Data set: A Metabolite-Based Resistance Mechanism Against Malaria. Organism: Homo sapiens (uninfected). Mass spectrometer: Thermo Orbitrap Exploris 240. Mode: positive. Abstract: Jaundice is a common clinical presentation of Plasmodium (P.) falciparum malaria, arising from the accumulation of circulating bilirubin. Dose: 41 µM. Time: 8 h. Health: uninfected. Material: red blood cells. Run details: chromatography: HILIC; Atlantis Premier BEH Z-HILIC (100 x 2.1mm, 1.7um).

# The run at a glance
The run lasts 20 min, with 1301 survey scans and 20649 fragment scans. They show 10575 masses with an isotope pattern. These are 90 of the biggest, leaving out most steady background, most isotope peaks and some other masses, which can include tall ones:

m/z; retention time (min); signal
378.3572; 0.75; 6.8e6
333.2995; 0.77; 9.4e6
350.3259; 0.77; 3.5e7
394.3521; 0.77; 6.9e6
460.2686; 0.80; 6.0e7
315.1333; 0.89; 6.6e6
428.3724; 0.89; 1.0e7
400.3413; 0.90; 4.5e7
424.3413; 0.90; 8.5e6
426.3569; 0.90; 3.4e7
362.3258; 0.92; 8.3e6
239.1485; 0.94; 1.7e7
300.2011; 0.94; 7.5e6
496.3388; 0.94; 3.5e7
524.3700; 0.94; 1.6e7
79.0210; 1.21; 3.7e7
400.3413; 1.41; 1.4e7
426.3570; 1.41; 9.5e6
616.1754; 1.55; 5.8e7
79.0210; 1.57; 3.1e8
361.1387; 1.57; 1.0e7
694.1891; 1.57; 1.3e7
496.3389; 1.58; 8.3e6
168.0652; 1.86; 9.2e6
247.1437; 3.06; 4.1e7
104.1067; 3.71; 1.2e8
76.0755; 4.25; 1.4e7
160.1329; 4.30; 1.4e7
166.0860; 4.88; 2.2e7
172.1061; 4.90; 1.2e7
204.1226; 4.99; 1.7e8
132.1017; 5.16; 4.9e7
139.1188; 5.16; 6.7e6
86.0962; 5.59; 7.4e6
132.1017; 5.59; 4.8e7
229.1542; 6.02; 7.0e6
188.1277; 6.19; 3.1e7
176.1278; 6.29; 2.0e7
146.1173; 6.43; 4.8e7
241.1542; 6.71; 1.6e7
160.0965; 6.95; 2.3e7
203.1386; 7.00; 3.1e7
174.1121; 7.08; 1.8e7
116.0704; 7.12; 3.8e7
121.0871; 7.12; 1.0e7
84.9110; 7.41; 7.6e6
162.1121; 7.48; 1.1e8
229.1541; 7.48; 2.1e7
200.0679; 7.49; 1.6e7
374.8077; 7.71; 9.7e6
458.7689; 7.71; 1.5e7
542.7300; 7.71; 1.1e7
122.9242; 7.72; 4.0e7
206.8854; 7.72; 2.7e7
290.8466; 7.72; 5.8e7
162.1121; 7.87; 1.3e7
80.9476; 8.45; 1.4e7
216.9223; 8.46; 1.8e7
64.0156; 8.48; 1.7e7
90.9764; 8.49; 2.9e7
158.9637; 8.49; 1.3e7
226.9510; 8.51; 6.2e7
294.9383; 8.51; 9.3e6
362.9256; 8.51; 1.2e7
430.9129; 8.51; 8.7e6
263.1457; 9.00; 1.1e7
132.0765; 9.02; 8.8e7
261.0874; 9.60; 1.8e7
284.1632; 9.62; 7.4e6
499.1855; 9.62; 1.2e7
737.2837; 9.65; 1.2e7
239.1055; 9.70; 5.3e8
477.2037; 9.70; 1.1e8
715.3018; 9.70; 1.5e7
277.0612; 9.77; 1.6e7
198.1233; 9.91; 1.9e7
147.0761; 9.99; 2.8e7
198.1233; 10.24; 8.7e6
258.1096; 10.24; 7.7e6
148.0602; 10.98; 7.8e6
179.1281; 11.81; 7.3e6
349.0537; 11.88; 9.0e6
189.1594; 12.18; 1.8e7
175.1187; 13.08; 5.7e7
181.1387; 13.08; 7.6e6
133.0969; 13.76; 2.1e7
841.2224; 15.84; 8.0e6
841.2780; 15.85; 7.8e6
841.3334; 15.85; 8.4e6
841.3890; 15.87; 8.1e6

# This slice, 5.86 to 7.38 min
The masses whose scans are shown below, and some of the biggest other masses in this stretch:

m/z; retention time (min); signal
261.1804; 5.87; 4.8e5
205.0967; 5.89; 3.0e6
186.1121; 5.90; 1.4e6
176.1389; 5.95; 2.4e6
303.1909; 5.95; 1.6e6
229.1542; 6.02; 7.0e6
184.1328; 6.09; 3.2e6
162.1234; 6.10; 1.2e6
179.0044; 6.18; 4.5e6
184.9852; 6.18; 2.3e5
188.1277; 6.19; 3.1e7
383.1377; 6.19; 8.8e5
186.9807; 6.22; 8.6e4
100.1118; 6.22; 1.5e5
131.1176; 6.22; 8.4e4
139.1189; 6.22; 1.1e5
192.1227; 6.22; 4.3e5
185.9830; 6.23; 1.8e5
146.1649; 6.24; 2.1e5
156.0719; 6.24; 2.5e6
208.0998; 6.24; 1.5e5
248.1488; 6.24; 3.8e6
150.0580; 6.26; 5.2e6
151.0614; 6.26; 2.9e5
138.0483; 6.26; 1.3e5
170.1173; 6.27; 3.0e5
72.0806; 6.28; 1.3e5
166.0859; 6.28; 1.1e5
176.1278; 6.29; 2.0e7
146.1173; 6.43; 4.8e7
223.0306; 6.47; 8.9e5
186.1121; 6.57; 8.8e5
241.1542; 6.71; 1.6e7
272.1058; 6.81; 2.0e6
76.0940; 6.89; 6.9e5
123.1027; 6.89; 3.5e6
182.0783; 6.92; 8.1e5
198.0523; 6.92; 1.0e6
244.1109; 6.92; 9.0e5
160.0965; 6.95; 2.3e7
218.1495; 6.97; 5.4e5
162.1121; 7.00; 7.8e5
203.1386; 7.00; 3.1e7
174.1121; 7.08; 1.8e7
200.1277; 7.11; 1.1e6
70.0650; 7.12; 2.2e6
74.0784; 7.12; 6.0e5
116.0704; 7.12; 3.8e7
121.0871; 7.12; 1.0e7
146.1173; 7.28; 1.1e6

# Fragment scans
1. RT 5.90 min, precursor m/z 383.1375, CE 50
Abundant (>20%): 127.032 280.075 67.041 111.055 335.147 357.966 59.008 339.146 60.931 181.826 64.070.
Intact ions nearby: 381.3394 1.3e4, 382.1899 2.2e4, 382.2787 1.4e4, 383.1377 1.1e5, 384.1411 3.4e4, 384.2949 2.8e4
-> Best ion formula, uncertain: C16H23N4O5S+. A better scan would help confirm this.
Peaks:
111.055 C5H7N2O+
127.032 C5H7N2S+
280.075 C12H14N3O3S+
335.147 C16H21N3O5+•

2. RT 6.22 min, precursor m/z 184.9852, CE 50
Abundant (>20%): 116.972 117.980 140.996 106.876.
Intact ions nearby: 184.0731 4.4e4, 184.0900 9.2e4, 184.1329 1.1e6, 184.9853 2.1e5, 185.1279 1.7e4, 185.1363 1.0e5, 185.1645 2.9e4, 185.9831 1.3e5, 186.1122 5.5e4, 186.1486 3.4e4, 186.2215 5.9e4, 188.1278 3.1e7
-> Reads as inorganic or metal-containing ion.

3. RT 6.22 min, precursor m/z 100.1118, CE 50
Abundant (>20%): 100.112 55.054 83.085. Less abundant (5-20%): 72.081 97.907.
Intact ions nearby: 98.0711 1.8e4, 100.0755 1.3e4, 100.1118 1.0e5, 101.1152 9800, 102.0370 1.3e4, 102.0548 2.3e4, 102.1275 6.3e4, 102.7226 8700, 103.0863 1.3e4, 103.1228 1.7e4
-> C6H14N+; most likely C6H13N as [M+H]+. No structure assigned. Class: Organonitrogen compounds.
Peaks:
55.054 C4H7+ loss of C2H7N
72.081 C4H10N+ loss of C2H4
83.085 C6H11+ loss of NH3
100.112 C6H14N+ (precursor)
Structure candidates for C6H13N [M+H]+, most likely first:
Cyclohexylamine, NC1CCCCC1 (12%)
2,2,3,3-tetramethylaziridine, CC1(C)NC1(C)C (4%)
other (84%)

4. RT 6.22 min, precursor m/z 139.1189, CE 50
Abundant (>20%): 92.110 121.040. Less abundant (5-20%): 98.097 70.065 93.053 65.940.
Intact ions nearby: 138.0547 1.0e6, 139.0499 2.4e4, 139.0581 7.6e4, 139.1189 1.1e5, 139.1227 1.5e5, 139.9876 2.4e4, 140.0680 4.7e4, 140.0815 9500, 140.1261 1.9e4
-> No confident match or formula. The spectrum may be mixed.

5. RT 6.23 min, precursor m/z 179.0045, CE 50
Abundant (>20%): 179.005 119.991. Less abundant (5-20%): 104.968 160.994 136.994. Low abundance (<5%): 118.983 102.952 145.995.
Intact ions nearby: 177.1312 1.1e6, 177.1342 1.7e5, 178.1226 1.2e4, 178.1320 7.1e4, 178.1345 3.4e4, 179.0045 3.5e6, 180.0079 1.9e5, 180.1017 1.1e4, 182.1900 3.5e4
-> Reads as inorganic or metal-containing ion. A better scan would help confirm this.

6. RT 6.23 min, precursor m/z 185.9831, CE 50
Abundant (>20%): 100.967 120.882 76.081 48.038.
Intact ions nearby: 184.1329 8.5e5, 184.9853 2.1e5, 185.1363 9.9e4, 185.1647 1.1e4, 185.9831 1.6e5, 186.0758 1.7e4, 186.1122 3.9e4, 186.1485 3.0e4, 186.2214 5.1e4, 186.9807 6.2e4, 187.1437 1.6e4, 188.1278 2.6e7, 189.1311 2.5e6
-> Reads as inorganic or metal-containing ion.

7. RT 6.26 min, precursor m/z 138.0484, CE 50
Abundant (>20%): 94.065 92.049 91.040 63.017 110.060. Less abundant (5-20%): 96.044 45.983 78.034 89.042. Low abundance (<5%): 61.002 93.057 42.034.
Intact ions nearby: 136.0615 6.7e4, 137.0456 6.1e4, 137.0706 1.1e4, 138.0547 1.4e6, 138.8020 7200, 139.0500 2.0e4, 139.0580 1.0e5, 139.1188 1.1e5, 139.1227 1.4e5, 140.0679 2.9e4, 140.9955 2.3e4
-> Losses from the precursor: C2H5NO2 to 63.017. The spectrum may be mixed.

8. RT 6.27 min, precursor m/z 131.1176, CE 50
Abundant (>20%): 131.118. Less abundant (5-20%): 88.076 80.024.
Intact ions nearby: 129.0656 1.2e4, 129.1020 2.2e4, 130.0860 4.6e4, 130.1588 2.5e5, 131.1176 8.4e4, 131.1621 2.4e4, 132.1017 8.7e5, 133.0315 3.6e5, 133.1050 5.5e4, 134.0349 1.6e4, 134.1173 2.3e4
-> The ion is C6H15N2O+. A better scan would help confirm this.
Peaks:
88.076 C4H10NO+ loss of C2H5N
131.118 C6H15N2O+ (precursor)

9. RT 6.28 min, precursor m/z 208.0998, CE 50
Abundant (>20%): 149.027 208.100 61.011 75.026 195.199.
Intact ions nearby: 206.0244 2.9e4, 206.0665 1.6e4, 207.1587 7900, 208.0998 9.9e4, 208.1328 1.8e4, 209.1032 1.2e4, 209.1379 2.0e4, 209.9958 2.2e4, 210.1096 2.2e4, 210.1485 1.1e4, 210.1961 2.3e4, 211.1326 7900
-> The ion is C8H18NO3S+.
Peaks:
61.011 C2H5S+
75.026 C3H7S+
149.027 C5H9O3S+ loss of C3H9N
208.100 C8H18NO3S+ (precursor)

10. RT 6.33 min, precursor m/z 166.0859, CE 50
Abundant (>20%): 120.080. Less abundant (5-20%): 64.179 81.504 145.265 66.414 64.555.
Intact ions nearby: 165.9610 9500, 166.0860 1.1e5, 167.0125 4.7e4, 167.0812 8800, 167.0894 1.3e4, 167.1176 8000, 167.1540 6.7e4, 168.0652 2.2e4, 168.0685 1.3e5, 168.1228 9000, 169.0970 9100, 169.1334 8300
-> C9H12NO2+; most likely C9H11NO2 as [M+H]+. No structure assigned. A better scan would help confirm this.
Peaks:
120.080 C8H10N+ loss of CH2O2
Structure candidates for C9H11NO2 [M+H]+, most likely first:
Phenylalanine, NC(Cc1ccccc1)C(=O)O (13%)
other (87%)

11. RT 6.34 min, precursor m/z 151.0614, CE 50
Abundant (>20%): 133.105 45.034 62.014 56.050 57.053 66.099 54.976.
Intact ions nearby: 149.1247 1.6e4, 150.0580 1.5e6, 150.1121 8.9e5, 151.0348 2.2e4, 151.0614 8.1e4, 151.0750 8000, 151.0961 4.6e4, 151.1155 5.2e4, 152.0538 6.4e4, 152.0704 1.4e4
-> The ion is C5H12NO2S+. The selected precursor is its M+1 isotope peak. The spectrum may be mixed.

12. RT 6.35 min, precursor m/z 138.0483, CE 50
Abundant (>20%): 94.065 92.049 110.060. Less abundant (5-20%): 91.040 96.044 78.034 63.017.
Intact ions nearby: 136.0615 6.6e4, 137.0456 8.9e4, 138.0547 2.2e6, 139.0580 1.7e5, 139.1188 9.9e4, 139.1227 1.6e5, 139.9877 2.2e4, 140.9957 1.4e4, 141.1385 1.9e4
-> No annotation. The spectrum may be mixed.

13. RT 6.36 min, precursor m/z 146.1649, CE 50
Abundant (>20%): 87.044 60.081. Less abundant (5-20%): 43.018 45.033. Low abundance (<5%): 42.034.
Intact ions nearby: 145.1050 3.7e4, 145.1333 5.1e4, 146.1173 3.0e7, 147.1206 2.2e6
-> The ion is C7H20N3+. The spectrum may be mixed.

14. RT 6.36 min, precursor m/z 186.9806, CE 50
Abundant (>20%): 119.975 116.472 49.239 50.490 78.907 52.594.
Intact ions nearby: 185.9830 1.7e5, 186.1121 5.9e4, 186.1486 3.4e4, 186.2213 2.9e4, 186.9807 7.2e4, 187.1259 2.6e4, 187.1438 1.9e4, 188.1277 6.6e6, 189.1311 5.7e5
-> Reads as inorganic or metal-containing ion. A better scan would help confirm this.

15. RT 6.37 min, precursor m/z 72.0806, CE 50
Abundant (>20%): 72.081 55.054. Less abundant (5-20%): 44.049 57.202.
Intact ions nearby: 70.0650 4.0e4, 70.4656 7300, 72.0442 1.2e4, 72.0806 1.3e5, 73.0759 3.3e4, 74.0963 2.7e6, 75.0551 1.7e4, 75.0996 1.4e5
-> C4H10N+; most likely C4H9N as [M+H]+. No structure assigned.
Peaks:
44.049 C2H6N+ loss of C2H4
55.054 C4H7+ loss of NH3
72.081 C4H10N+ (precursor)
Structure candidates, most likely first:
Pyrrolidine, C1CCNC1 as [M+H]+ (22%)
1-aminobutan-2-ol, CCC(O)CN as [M+H-H2O]+ (3%)
other (75%)

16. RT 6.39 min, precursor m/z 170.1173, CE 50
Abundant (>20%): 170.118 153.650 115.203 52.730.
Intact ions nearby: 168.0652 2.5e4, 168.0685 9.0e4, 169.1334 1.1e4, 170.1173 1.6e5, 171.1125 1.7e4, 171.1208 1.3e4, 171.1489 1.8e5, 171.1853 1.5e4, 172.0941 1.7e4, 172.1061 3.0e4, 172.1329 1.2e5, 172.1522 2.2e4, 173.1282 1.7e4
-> Best ion formula, uncertain: C9H16NO2+. A better scan would help confirm this.

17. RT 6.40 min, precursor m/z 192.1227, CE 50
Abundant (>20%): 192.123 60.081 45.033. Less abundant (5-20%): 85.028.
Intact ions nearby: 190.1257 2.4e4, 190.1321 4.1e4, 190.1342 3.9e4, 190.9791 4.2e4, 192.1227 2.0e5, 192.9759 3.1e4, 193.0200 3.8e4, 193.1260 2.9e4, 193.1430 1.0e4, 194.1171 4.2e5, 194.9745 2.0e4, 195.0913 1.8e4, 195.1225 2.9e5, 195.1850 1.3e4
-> C8H18NO4+; most likely C8H17NO4 as [M+H]+. No structure assigned.
Peaks:
45.033 C2H5O+
60.081 C3H10N+
85.028 C4H5O2+
192.123 C8H18NO4+ (precursor)
Structure candidates for C8H17NO4 [M+H]+, most likely first:
3,4-dihydroxy-3-methyl-4-(trimethylazaniumyl)butanoate, CC(O)(CC(=O)[O-])C(O)[N+](C)(C)C (10%)
other (90%)

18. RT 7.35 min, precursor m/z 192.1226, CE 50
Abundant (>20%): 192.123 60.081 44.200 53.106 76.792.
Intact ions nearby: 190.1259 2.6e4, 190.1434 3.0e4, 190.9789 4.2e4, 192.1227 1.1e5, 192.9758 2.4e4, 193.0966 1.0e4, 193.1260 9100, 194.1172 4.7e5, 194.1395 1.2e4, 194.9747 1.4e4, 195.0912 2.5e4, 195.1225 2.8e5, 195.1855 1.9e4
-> The ion is C8H18NO4+. A better scan would help confirm this.

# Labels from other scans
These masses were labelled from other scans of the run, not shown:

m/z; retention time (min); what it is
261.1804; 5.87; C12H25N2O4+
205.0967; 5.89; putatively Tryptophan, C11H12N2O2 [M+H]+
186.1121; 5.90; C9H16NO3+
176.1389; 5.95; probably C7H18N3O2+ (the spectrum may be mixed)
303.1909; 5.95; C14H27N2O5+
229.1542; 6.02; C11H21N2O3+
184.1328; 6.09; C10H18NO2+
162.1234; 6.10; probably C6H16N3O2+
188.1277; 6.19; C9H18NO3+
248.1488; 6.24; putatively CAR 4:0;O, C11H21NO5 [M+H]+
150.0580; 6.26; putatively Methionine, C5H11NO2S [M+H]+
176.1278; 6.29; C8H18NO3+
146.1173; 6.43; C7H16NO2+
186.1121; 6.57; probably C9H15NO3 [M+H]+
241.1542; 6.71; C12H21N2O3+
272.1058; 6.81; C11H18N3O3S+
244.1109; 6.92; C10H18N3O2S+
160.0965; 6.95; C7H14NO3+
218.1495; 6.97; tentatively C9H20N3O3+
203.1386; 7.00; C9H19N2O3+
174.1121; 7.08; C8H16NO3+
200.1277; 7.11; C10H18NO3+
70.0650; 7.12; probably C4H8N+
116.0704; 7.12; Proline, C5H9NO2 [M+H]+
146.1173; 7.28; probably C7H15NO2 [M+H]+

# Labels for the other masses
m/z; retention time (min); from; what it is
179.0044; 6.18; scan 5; probably an inorganic or metal-containing ion
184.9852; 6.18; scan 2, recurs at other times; probably an inorganic or metal-containing ion (perhaps background, or a peak's tail)
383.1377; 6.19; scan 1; tentatively C16H23N4O5S+
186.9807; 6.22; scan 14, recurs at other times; probably an inorganic or metal-containing ion (perhaps background, or a peak's tail)
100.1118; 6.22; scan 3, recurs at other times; probably C6H13N [M+H]+ (perhaps background, or a peak's tail)
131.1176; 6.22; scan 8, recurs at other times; probably C6H15N2O+ (perhaps background, or a peak's tail)
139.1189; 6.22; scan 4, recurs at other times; no label (perhaps background, or a peak's tail)
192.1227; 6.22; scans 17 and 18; probably C8H17NO4 [M+H]+
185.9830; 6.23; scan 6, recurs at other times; probably an inorganic or metal-containing ion (perhaps background, or a peak's tail)
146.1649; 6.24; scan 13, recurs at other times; probably C7H20N3+ (the spectrum may be mixed) (perhaps background, or a peak's tail)
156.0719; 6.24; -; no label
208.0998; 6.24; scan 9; C8H18NO3S+
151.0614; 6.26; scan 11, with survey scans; probably an isotope peak of 150.0580
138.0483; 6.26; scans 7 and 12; no label
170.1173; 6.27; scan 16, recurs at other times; tentatively C9H16NO2+ (perhaps background, or a peak's tail)
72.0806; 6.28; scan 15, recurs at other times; probably C4H9N [M+H]+ (perhaps background, or a peak's tail)
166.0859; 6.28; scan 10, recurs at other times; probably C9H11NO2 [M+H]+ (perhaps background, or a peak's tail)
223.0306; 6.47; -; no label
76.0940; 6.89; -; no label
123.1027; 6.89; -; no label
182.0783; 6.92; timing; probably [M+Na]+ of the molecule that gives 160.0965 (C7H13NO3)
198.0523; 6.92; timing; probably [M+K]+ of the molecule that gives 160.0965 (C7H13NO3)
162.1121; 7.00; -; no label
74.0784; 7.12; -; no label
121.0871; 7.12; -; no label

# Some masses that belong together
- At 6.95 min, 3 masses probably come from one molecule, C7H13NO3: 160.0965 [M+H]+, 182.0783 [M+Na]+ and 198.0523 [M+K]+.